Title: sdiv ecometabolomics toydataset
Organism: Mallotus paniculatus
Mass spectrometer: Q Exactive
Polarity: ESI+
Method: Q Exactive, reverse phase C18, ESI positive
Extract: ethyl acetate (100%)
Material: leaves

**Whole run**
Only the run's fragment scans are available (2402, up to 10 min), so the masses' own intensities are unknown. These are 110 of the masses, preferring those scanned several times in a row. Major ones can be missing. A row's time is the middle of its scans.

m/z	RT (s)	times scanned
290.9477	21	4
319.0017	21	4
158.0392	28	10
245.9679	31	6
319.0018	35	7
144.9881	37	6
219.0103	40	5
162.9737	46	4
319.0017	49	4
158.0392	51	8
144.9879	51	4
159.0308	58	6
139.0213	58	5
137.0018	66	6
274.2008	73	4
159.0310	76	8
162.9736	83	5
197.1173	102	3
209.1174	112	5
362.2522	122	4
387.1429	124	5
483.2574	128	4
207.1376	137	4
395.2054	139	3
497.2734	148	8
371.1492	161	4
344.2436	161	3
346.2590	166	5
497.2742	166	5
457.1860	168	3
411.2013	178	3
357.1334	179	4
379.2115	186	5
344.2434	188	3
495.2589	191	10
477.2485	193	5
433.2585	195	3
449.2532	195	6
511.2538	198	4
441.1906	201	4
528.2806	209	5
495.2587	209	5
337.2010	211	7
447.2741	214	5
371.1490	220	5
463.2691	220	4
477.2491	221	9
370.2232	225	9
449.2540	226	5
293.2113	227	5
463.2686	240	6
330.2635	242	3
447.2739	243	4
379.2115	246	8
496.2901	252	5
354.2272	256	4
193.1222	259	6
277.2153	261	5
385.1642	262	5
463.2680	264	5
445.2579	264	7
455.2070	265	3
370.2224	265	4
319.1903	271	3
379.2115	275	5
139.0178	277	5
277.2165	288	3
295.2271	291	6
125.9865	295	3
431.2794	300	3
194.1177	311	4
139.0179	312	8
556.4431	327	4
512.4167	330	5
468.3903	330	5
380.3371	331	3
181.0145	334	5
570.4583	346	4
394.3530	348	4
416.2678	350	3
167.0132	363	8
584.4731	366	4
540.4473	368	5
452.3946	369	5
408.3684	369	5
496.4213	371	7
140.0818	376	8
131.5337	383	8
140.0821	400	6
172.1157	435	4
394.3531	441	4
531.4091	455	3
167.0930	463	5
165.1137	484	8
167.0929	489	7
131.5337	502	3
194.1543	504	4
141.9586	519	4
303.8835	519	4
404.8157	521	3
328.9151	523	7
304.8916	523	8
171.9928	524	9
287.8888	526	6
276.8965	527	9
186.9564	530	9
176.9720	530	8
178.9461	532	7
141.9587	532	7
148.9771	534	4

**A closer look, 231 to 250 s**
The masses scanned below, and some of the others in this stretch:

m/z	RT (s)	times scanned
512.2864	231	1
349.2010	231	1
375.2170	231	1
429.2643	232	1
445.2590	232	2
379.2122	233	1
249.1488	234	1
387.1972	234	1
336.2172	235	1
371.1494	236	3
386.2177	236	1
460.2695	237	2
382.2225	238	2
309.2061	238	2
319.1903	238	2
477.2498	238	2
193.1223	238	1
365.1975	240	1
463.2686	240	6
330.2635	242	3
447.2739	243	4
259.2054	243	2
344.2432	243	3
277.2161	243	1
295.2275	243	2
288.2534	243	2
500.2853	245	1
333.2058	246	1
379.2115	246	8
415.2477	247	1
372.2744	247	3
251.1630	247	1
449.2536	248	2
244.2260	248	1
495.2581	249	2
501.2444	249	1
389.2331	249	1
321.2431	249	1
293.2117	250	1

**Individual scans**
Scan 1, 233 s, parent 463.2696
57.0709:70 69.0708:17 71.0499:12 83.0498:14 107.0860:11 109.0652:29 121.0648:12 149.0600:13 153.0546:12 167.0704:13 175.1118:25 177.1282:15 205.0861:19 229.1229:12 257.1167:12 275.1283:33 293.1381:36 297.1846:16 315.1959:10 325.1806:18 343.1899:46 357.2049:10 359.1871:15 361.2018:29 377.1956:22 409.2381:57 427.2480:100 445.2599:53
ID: Composition C26H39O7+; not identified further. Estimated probability 0.99.
Fragment ions:
57.0709 C4H9+
69.0708 C5H9+
71.0499 C4H7O+
83.0498 C5H7O+
107.0860 C8H11+
109.0652 C7H9O+
121.0648 C8H9O+
149.0600 C9H9O2+
153.0546 C8H9O3+
167.0704 C9H11O3+
175.1118 C12H15O+
177.1282 C12H17O+
205.0861 C12H13O3+
229.1229 C15H17O2+
257.1167 C16H17O3+
275.1283 C16H19O4+
293.1381 C16H21O5+
297.1846 C20H25O2+
315.1959 C20H27O3+
343.1899 C21H27O4+
357.2049 C22H29O4+
359.1871 C21H27O5+
361.2018 C21H29O5+
377.1956 C21H29O6+ (loss of C5H10O)
409.2381 C26H33O4+ (loss of 3 H2O)
427.2480 C26H35O5+ (loss of 2 H2O)
445.2599 C26H37O6+ (loss of H2O)

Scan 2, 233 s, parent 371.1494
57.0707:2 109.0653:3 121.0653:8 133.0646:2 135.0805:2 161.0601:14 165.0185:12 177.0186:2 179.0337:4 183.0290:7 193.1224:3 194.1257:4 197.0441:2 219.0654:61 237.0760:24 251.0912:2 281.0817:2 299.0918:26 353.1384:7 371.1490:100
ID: Composition C21H23O6+; not identified further. Estimated probability 1.00.
Fragment ions:
109.0653 C7H9O+
121.0653 C8H9O+
161.0601 C10H9O2+
165.0185 C8H5O4+
179.0337 C9H7O4+
183.0290 C8H7O5+
193.1224 C12H17O2+
219.0654 C12H11O4+
237.0760 C12H13O5+
299.0918 C17H15O5+ (loss of C4H8O)
353.1384 C21H21O5+ (loss of H2O)
371.1490 C21H23O6+ (precursor)

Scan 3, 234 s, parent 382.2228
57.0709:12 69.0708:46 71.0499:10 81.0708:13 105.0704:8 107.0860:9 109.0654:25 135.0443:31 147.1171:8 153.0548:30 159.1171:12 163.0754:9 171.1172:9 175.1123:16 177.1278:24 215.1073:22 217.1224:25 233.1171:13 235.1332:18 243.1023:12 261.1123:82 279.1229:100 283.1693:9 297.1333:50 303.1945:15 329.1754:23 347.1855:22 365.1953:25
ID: Ion C20H32NO6+, likely [M+NH4]+ of C20H28O6; structure open. Estimated probability 0.98.
Fragment ions:
57.0709 C4H9+
69.0708 C5H9+
71.0499 C4H7O+
81.0708 C6H9+
105.0704 C8H9+
107.0860 C8H11+
109.0654 C7H9O+
135.0443 C8H7O2+
147.1171 C11H15+
153.0548 C8H9O3+
159.1171 C12H15+
163.0754 C10H11O2+
171.1172 C13H15+
175.1123 C12H15O+
177.1278 C12H17O+
217.1224 C14H17O2+
233.1171 C14H17O3+
235.1332 C14H19O3+
279.1229 C15H19O5+
283.1693 C19H23O2+
297.1333 C15H21O6+ (loss of C5H11N)
303.1945 C19H27O3+ (loss of CH5NO3)
329.1754 C20H25O4+ (loss of 2 H2O + NH3)
347.1855 C20H27O5+ (loss of H2O + NH3)
365.1953 C20H29O6+ (loss of NH3)

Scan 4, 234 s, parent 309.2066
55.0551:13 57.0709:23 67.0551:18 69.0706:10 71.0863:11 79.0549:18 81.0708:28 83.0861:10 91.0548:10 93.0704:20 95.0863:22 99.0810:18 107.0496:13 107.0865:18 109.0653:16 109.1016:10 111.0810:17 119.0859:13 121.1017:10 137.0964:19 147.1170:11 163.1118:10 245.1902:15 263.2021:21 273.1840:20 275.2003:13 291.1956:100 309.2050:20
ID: Tentatively the lipid FA 18:4;O2 (C18H28O4, [M+H]+). Estimated probability 0.56.
Fragment ions:
55.0551 C4H7+
57.0709 C4H9+
67.0551 C5H7+
69.0706 C5H9+
71.0863 C5H11+
79.0549 C6H7+
81.0708 C6H9+
83.0861 C6H11+
91.0548 C7H7+
93.0704 C7H9+
95.0863 C7H11+
99.0810 C6H11O+
107.0496 C7H7O+
107.0865 C8H11+
109.0653 C7H9O+
109.1016 C8H13+
111.0810 C7H11O+
119.0859 C9H11+
121.1017 C9H13+
137.0964 C9H13O+
147.1170 C11H15+
163.1118 C11H15O+
245.1902 C17H25O+ (loss of CH2O2 + H2O)
263.2021 C17H27O2+ (loss of CH2O2)
273.1840 C18H25O2+ (loss of 2 H2O)
291.1956 C18H27O3+ (loss of H2O)
309.2050 C18H29O4+ (precursor)

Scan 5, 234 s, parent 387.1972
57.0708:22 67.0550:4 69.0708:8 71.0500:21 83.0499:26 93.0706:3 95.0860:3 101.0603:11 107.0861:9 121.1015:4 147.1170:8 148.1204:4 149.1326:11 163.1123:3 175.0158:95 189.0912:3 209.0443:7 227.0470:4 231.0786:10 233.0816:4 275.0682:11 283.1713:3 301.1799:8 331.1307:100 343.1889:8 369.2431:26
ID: Small ions: 149.1326 C11H17+, 147.1170 C11H15+, 107.0861 C8H11+, 101.0603 C5H9O2+, 83.0499 C5H7O+, 71.0500 C4H7O+, 69.0708 C5H9+, 57.0708 C4H9+.

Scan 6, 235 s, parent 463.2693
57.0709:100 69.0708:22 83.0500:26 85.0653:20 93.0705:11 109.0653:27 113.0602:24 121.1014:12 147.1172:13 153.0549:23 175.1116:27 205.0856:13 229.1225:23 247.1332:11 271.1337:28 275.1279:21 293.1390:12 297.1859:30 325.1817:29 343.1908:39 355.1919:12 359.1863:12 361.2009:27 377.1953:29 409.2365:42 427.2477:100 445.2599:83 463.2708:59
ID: Composition C26H39O7+; not identified further. Estimated probability 0.99.
Fragment ions:
57.0709 C4H9+
69.0708 C5H9+
83.0500 C5H7O+
85.0653 C5H9O+
93.0705 C7H9+
109.0653 C7H9O+
113.0602 C6H9O2+
121.1014 C9H13+
147.1172 C11H15+
153.0549 C8H9O3+
175.1116 C12H15O+
205.0856 C12H13O3+
229.1225 C15H17O2+
247.1332 C15H19O3+
271.1337 C17H19O3+
275.1279 C16H19O4+
293.1390 C16H21O5+
297.1859 C20H25O2+
343.1908 C21H27O4+
359.1863 C21H27O5+
361.2009 C21H29O5+
377.1953 C21H29O6+ (loss of C5H10O)
409.2365 C26H33O4+ (loss of 3 H2O)
427.2477 C26H35O5+ (loss of 2 H2O)
445.2599 C26H37O6+ (loss of H2O)
463.2708 C26H39O7+ (precursor)

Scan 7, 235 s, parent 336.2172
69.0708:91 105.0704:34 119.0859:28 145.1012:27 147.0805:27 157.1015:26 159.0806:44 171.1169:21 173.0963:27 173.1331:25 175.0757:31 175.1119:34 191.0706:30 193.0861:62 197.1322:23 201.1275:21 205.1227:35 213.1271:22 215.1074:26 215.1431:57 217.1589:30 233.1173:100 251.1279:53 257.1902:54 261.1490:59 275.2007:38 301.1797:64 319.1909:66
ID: Ion C19H30NO4+, likely [M+NH4]+ of C19H26O4; structure open. Estimated probability 0.99.
Candidates for C19H26O4 [M+NH4]+, with the chance of each:
CC1CCC2C(C)CC3C4C(C)(C)OC(=O)C4(C)C(=O)C23C1=O 0.32
elisabanolide, CC1CCC2C(C)C3CC2(C1=O)C(=O)C1(C)C(=O)OC(C)(C)C31 0.13
CC1CCC2(OC(=O)C3=C2C(=O)CC2C(C)(C)CCCC32C)O1 0.04
not listed 0.51
Fragment ions:
69.0708 C5H9+
105.0704 C8H9+
119.0859 C9H11+
145.1012 C11H13+
147.0805 C10H11O+
157.1015 C12H13+
159.0806 C11H11O+
171.1169 C13H15+
173.0963 C12H13O+
173.1331 C13H17+
175.0757 C11H11O2+
175.1119 C12H15O+
191.0706 C11H11O3+
193.0861 C11H13O3+
201.1275 C14H17O+
205.1227 C13H17O2+
215.1431 C15H19O+
217.1589 C15H21O+
233.1173 C14H17O3+
251.1279 C14H19O4+ (loss of C5H11N)
257.1902 C18H25O+ (loss of CH5NO3)
261.1490 C16H21O3+ (loss of C3H9NO)
275.2007 C18H27O2+ (loss of CH3NO2)
301.1797 C19H25O3+ (loss of H2O + NH3)
319.1909 C19H27O4+ (loss of NH3)

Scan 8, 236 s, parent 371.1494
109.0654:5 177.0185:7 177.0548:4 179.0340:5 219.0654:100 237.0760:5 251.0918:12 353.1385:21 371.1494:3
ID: Composition C21H23O6+; not identified further. Estimated probability 1.00.
Fragment ions:
109.0654 C7H9O+
177.0185 C9H5O4+
179.0340 C9H7O4+
219.0654 C12H11O4+
237.0760 C12H13O5+
251.0918 C13H15O5+
353.1385 C21H21O5+ (loss of H2O)
371.1494 C21H23O6+ (precursor)

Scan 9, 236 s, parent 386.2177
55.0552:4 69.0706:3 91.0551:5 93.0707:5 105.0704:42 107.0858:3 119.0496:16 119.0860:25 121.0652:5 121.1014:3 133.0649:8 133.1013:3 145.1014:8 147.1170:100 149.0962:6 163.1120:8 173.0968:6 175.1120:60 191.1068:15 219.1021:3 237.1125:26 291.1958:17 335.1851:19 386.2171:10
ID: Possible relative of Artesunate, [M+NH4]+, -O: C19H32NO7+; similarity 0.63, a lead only. Candidate ion formulas, none certain: C19H32NO7+, score 0.80. If right, neutral C19H28O7, [M+NH4]+. Under C19H32NO7+: assigned ions: 291.1958 C18H27O3+, 237.1125 C13H17O4+, 191.1068 C12H15O2+, 175.1120 C12H15O+, 173.0968 C12H13O+, 163.1120 C11H15O+, 149.0962 C10H13O+, 147.1170 C11H15+, 145.1014 C11H13+, 133.0649 C9H9O+, 121.0652 C8H9O+, 119.0860 C9H11+, 119.0496 C8H7O+, 105.0704 C8H9+, 93.0707 C7H9+, 91.0551 C7H7+.

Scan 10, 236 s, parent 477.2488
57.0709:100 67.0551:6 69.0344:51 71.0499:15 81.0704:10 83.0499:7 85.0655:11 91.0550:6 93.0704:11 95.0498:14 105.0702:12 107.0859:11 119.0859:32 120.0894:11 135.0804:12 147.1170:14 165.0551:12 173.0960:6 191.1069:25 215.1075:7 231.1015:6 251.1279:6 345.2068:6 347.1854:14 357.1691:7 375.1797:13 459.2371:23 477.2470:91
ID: Composition C26H37O8+; not identified further. Estimated probability 0.93.
Fragment ions:
57.0709 C4H9+
67.0551 C5H7+
69.0344 C4H5O+
71.0499 C4H7O+
81.0704 C6H9+
83.0499 C5H7O+
85.0655 C5H9O+
91.0550 C7H7+
93.0704 C7H9+
95.0498 C6H7O+
105.0702 C8H9+
107.0859 C8H11+
119.0859 C9H11+
135.0804 C9H11O+
147.1170 C11H15+
165.0551 C9H9O3+
173.0960 C12H13O+
191.1069 C12H15O2+
215.1075 C14H15O2+
231.1015 C14H15O3+
251.1279 C14H19O4+
345.2068 C21H29O4+
347.1854 C20H27O5+
357.1691 C21H25O5+
375.1797 C21H27O6+
459.2371 C26H35O7+ (loss of H2O)
477.2470 C26H37O8+ (precursor)

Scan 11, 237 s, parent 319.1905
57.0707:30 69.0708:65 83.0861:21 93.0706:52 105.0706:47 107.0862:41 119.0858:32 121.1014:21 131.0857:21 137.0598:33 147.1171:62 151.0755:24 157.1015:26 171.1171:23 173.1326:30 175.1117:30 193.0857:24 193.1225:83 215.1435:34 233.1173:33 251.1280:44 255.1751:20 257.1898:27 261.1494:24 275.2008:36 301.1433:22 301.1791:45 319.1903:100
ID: Elutes with scan 7, and together they fit one molecule, C19H26O4, as [M+NH4]+ there and [M+H]+ here. So this ion is probably C19H27O4+.
Fragment ions:
57.0707 C4H9+
69.0708 C5H9+
83.0861 C6H11+
93.0706 C7H9+
105.0706 C8H9+
107.0862 C8H11+
119.0858 C9H11+
121.1014 C9H13+
131.0857 C10H11+
137.0598 C8H9O2+
147.1171 C11H15+
151.0755 C9H11O2+
157.1015 C12H13+
171.1171 C13H15+
173.1326 C13H17+
175.1117 C12H15O+
193.0857 C11H13O3+
193.1225 C12H17O2+
215.1435 C15H19O+
233.1173 C14H17O3+ (loss of C5H10O)
251.1280 C14H19O4+ (loss of C5H8)
255.1751 C18H23O+ (loss of CH2O2 + H2O)
257.1898 C18H25O+ (loss of CH2O3)
261.1494 C16H21O3+ (loss of C3H6O)
275.2008 C18H27O2+ (loss of CO2)
301.1791 C19H25O3+ (loss of H2O)
319.1903 C19H27O4+ (precursor)

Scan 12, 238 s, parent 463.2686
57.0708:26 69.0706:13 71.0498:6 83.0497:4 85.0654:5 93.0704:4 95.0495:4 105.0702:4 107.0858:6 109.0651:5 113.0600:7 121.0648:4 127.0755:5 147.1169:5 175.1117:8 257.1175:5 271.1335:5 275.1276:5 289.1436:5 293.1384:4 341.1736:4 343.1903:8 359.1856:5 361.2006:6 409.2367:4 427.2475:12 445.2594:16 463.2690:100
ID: Composition C26H39O7+; not identified further. Estimated probability 0.99.
Fragment ions:
57.0708 C4H9+
69.0706 C5H9+
71.0498 C4H7O+
83.0497 C5H7O+
85.0654 C5H9O+
93.0704 C7H9+
95.0495 C6H7O+
105.0702 C8H9+
107.0858 C8H11+
109.0651 C7H9O+
113.0600 C6H9O2+
121.0648 C8H9O+
127.0755 C7H11O2+
147.1169 C11H15+
175.1117 C12H15O+
257.1175 C16H17O3+
271.1335 C17H19O3+
275.1276 C16H19O4+
289.1436 C17H21O4+
293.1384 C16H21O5+
343.1903 C21H27O4+
359.1856 C21H27O5+
361.2006 C21H29O5+
409.2367 C26H33O4+ (loss of 3 H2O)
427.2475 C26H35O5+ (loss of 2 H2O)
445.2594 C26H37O6+ (loss of H2O)
463.2690 C26H39O7+ (precursor)

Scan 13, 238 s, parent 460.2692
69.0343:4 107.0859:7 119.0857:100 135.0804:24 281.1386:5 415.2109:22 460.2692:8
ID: Tentative composition C26H38NO6+. This scan alone may not settle the call. Estimated probability 0.72.
Fragment ions:
69.0343 C4H5O+
107.0859 C8H11+
119.0857 C9H11+
135.0804 C9H11O+
281.1386 C15H21O5+
415.2109 C24H31O6+ (loss of C2H7N)
460.2692 C26H38NO6+ (precursor)

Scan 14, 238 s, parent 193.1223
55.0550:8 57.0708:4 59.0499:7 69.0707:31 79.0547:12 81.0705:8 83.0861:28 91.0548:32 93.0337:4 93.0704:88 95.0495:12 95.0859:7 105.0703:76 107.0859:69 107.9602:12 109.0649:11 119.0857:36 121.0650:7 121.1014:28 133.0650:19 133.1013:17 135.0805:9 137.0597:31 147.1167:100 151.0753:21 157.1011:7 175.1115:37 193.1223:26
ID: Composition C12H17O2+; not identified further. Estimated probability 0.92.
Fragment ions:
55.0550 C4H7+
59.0499 C3H7O+
69.0707 C5H9+
79.0547 C6H7+
81.0705 C6H9+
83.0861 C6H11+
91.0548 C7H7+
93.0704 C7H9+
95.0495 C6H7O+ (loss of C6H10O)
95.0859 C7H11+ (loss of C5H6O2)
105.0703 C8H9+ (loss of C4H8O2)
107.0859 C8H11+ (loss of C4H6O2)
109.0649 C7H9O+ (loss of C5H8O)
119.0857 C9H11+ (loss of C3H6O2)
121.0650 C8H9O+ (loss of C4H8O)
121.1014 C9H13+ (loss of C3H4O2)
133.0650 C9H9O+ (loss of C3H8O)
133.1013 C10H13+ (loss of C2H4O2)
135.0805 C9H11O+ (loss of C3H6O)
137.0597 C8H9O2+ (loss of C4H8)
147.1167 C11H15+ (loss of CH2O2)
151.0753 C9H11O2+ (loss of C3H6)
157.1011 C12H13+ (loss of 2 H2O)
175.1115 C12H15O+ (loss of H2O)
193.1223 C12H17O2+ (precursor)

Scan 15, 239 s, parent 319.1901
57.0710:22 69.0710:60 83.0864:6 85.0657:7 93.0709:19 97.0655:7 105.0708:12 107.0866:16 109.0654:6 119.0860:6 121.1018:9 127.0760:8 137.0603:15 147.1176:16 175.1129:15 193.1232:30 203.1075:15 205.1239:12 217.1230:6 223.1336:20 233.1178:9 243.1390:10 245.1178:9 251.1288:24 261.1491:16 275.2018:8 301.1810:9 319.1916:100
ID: Appears at about the same time as scan 7, and together they fit one molecule, C19H26O4, as [M+NH4]+ there and [M+H]+ here. That would make the ion C19H27O4+.
Fragment ions:
69.0710 C5H9+
83.0864 C6H11+
85.0657 C5H9O+
93.0709 C7H9+
97.0655 C6H9O+
105.0708 C8H9+
107.0866 C8H11+
109.0654 C7H9O+
119.0860 C9H11+
121.1018 C9H13+
127.0760 C7H11O2+
137.0603 C8H9O2+
147.1176 C11H15+
175.1129 C12H15O+
193.1232 C12H17O2+
203.1075 C13H15O2+
205.1239 C13H17O2+
217.1230 C14H17O2+
223.1336 C13H19O3+ (loss of C6H8O)
233.1178 C14H17O3+ (loss of C5H10O)
243.1390 C16H19O2+ (loss of C3H8O2)
245.1178 C15H17O3+ (loss of C4H10O)
251.1288 C14H19O4+ (loss of C5H8)
261.1491 C16H21O3+ (loss of C3H6O)
275.2018 C18H27O2+ (loss of CO2)
301.1810 C19H25O3+ (loss of H2O)
319.1916 C19H27O4+ (precursor)

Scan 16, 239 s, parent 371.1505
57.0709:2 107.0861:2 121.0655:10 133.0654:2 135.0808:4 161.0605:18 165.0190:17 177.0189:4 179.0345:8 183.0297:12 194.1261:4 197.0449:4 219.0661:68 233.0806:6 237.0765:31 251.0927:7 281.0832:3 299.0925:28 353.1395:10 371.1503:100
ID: Ion C21H23O6+, likely [M+H]+ of C21H22O6; structure open. Estimated probability 0.93.
Fragment ions:
121.0655 C8H9O+
135.0808 C9H11O+
161.0605 C10H9O2+
165.0190 C8H5O4+
177.0189 C9H5O4+
179.0345 C9H7O4+
183.0297 C8H7O5+
197.0449 C9H9O5+
219.0661 C12H11O4+
233.0806 C13H13O4+
237.0765 C12H13O5+
251.0927 C13H15O5+
281.0832 C17H13O4+ (loss of C4H10O2)
299.0925 C17H15O5+ (loss of C4H8O)
353.1395 C21H21O5+ (loss of H2O)
371.1503 C21H23O6+ (precursor)

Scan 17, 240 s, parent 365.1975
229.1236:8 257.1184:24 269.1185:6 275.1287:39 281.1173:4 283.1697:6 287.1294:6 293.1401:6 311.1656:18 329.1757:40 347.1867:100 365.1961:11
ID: Ion C20H29O6+, likely [M+H]+ of C20H28O6; structure open. Estimated probability 0.89.
Fragment ions:
229.1236 C15H17O2+
269.1185 C17H17O3+
275.1287 C16H19O4+ (loss of C4H10O2)
281.1173 C18H17O3+
283.1697 C19H23O2+
287.1294 C17H19O4+
293.1401 C16H21O5+ (loss of C4H8O)
311.1656 C20H23O3+ (loss of 3 H2O)
329.1757 C20H25O4+ (loss of 2 H2O)
347.1867 C20H27O5+ (loss of H2O)
365.1961 C20H29O6+ (precursor)

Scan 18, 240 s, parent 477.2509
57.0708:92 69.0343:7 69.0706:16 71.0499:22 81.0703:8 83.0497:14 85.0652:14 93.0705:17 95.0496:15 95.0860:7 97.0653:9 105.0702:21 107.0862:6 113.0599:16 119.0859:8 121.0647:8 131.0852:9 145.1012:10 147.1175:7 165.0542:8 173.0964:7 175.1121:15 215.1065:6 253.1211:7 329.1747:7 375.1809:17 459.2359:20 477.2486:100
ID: Composition C26H37O8+; not identified further. Estimated probability 0.93.
Fragment ions:
57.0708 C4H9+
69.0343 C4H5O+
69.0706 C5H9+
71.0499 C4H7O+
81.0703 C6H9+
83.0497 C5H7O+
85.0652 C5H9O+
93.0705 C7H9+
95.0496 C6H7O+
95.0860 C7H11+
97.0653 C6H9O+
105.0702 C8H9+
107.0862 C8H11+
113.0599 C6H9O2+
119.0859 C9H11+
121.0647 C8H9O+
131.0852 C10H11+
145.1012 C11H13+
147.1175 C11H15+
165.0542 C9H9O3+
173.0964 C12H13O+
175.1121 C12H15O+
215.1065 C14H15O2+
329.1747 C20H25O4+
375.1809 C21H27O6+
477.2486 C26H37O8+ (precursor)

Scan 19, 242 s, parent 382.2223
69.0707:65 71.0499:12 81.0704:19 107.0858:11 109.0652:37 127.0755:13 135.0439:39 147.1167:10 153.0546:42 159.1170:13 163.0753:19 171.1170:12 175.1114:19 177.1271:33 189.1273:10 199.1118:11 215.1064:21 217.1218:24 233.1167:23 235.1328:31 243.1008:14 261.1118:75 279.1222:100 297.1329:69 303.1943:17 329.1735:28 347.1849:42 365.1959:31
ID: Ion C20H32NO6+, likely [M+NH4]+ of C20H28O6; structure open. Estimated probability 0.98.
Fragment ions:
69.0707 C5H9+
71.0499 C4H7O+
81.0704 C6H9+
107.0858 C8H11+
109.0652 C7H9O+
127.0755 C7H11O2+
135.0439 C8H7O2+
147.1167 C11H15+
153.0546 C8H9O3+
159.1170 C12H15+
163.0753 C10H11O2+
171.1170 C13H15+
175.1114 C12H15O+
177.1271 C12H17O+
189.1273 C13H17O+
199.1118 C14H15O+
217.1218 C14H17O2+
233.1167 C14H17O3+
235.1328 C14H19O3+
279.1222 C15H19O5+
297.1329 C15H21O6+ (loss of C5H11N)
347.1849 C20H27O5+ (loss of H2O + NH3)
365.1959 C20H29O6+ (loss of NH3)

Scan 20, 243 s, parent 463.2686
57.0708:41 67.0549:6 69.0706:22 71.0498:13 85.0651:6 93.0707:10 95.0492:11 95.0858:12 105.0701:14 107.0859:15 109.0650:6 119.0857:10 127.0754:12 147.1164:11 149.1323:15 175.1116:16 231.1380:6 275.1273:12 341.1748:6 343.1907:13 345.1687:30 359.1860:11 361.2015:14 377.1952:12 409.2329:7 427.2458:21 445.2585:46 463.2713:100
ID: Composition C26H39O7+; not identified further. Estimated probability 0.99.
Fragment ions:
57.0708 C4H9+
67.0549 C5H7+
69.0706 C5H9+
71.0498 C4H7O+
85.0651 C5H9O+
93.0707 C7H9+
95.0492 C6H7O+
95.0858 C7H11+
105.0701 C8H9+
107.0859 C8H11+
109.0650 C7H9O+
119.0857 C9H11+
127.0754 C7H11O2+
147.1164 C11H15+
149.1323 C11H17+
175.1116 C12H15O+
231.1380 C15H19O2+
275.1273 C16H19O4+
343.1907 C21H27O4+
345.1687 C20H25O5+
359.1860 C21H27O5+
361.2015 C21H29O5+
377.1952 C21H29O6+ (loss of C5H10O)
445.2585 C26H37O6+ (loss of H2O)
463.2713 C26H39O7+ (precursor)

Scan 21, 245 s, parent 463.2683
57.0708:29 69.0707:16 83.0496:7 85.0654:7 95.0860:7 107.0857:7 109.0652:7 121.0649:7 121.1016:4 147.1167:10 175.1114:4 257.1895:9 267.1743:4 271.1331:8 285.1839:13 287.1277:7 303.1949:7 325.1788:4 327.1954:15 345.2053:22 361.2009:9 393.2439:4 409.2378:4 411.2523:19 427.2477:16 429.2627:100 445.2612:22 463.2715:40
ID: Tentative composition C26H39O7+.

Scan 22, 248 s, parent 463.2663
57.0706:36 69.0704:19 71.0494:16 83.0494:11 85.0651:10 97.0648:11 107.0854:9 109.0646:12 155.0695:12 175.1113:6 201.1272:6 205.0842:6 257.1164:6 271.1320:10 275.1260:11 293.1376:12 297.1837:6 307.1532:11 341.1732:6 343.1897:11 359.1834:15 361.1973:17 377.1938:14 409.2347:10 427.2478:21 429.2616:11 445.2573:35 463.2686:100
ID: Composition C26H39O7+; not identified further. Estimated probability 0.99.
Fragment ions:
57.0706 C4H9+
69.0704 C5H9+
71.0494 C4H7O+
83.0494 C5H7O+
85.0651 C5H9O+
97.0648 C6H9O+
107.0854 C8H11+
109.0646 C7H9O+
175.1113 C12H15O+
201.1272 C14H17O+
257.1164 C16H17O3+
271.1320 C17H19O3+
293.1376 C16H21O5+
307.1532 C17H23O5+
343.1897 C21H27O4+
427.2478 C26H35O5+ (loss of 2 H2O)
445.2573 C26H37O6+ (loss of H2O)
463.2686 C26H39O7+ (precursor)

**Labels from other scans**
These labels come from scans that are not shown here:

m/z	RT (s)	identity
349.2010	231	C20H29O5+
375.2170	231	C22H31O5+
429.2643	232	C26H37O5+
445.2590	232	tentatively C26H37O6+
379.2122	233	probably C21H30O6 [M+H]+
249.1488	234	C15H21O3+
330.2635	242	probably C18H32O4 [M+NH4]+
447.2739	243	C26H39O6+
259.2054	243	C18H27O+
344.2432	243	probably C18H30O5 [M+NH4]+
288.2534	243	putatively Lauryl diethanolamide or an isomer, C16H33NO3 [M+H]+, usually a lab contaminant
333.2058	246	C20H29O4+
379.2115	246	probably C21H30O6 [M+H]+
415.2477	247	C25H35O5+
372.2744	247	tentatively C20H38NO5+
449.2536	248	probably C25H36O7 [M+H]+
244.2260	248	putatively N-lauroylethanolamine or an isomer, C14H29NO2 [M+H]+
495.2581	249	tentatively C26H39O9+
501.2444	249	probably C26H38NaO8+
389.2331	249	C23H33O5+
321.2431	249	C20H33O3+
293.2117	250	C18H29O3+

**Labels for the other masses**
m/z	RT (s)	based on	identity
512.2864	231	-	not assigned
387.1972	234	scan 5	not assigned
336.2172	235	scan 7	probably C19H26O4 [M+NH4]+
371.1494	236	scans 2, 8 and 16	probably C21H22O6 [M+H]+
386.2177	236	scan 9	not assigned
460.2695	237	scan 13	tentatively C26H38NO6+
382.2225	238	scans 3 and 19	probably C20H28O6 [M+NH4]+
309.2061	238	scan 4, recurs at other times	tentatively FA 18:4;O2, C18H28O4 [M+H]+ (perhaps background, or a peak's tail)
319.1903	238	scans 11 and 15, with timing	probably [M+H]+ of the molecule that gives 336.2172 (C19H26O4)
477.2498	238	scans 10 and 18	C26H37O8+
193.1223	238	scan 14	C12H17O2+
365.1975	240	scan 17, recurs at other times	probably C20H28O6 [M+H]+ (perhaps background, or a peak's tail)
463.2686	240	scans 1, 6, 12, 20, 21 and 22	C26H39O7+
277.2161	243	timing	probably [M+H-2H2O]+ of the molecule that gives 330.2635 (C18H32O4)
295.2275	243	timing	probably [M+H-H2O]+ of the molecule that gives 330.2635 (C18H32O4)
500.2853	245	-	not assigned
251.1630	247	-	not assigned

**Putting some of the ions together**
- At 235 s, 2 masses probably come from one molecule, C19H26O4: 336.2172 [M+NH4]+ and 319.1903 [M+H]+.
- At 242 s, 3 masses probably come from one molecule, C18H32O4: 330.2635 [M+NH4]+, 295.2275 [M+H-H2O]+ and 277.2161 [M+H-2H2O]+.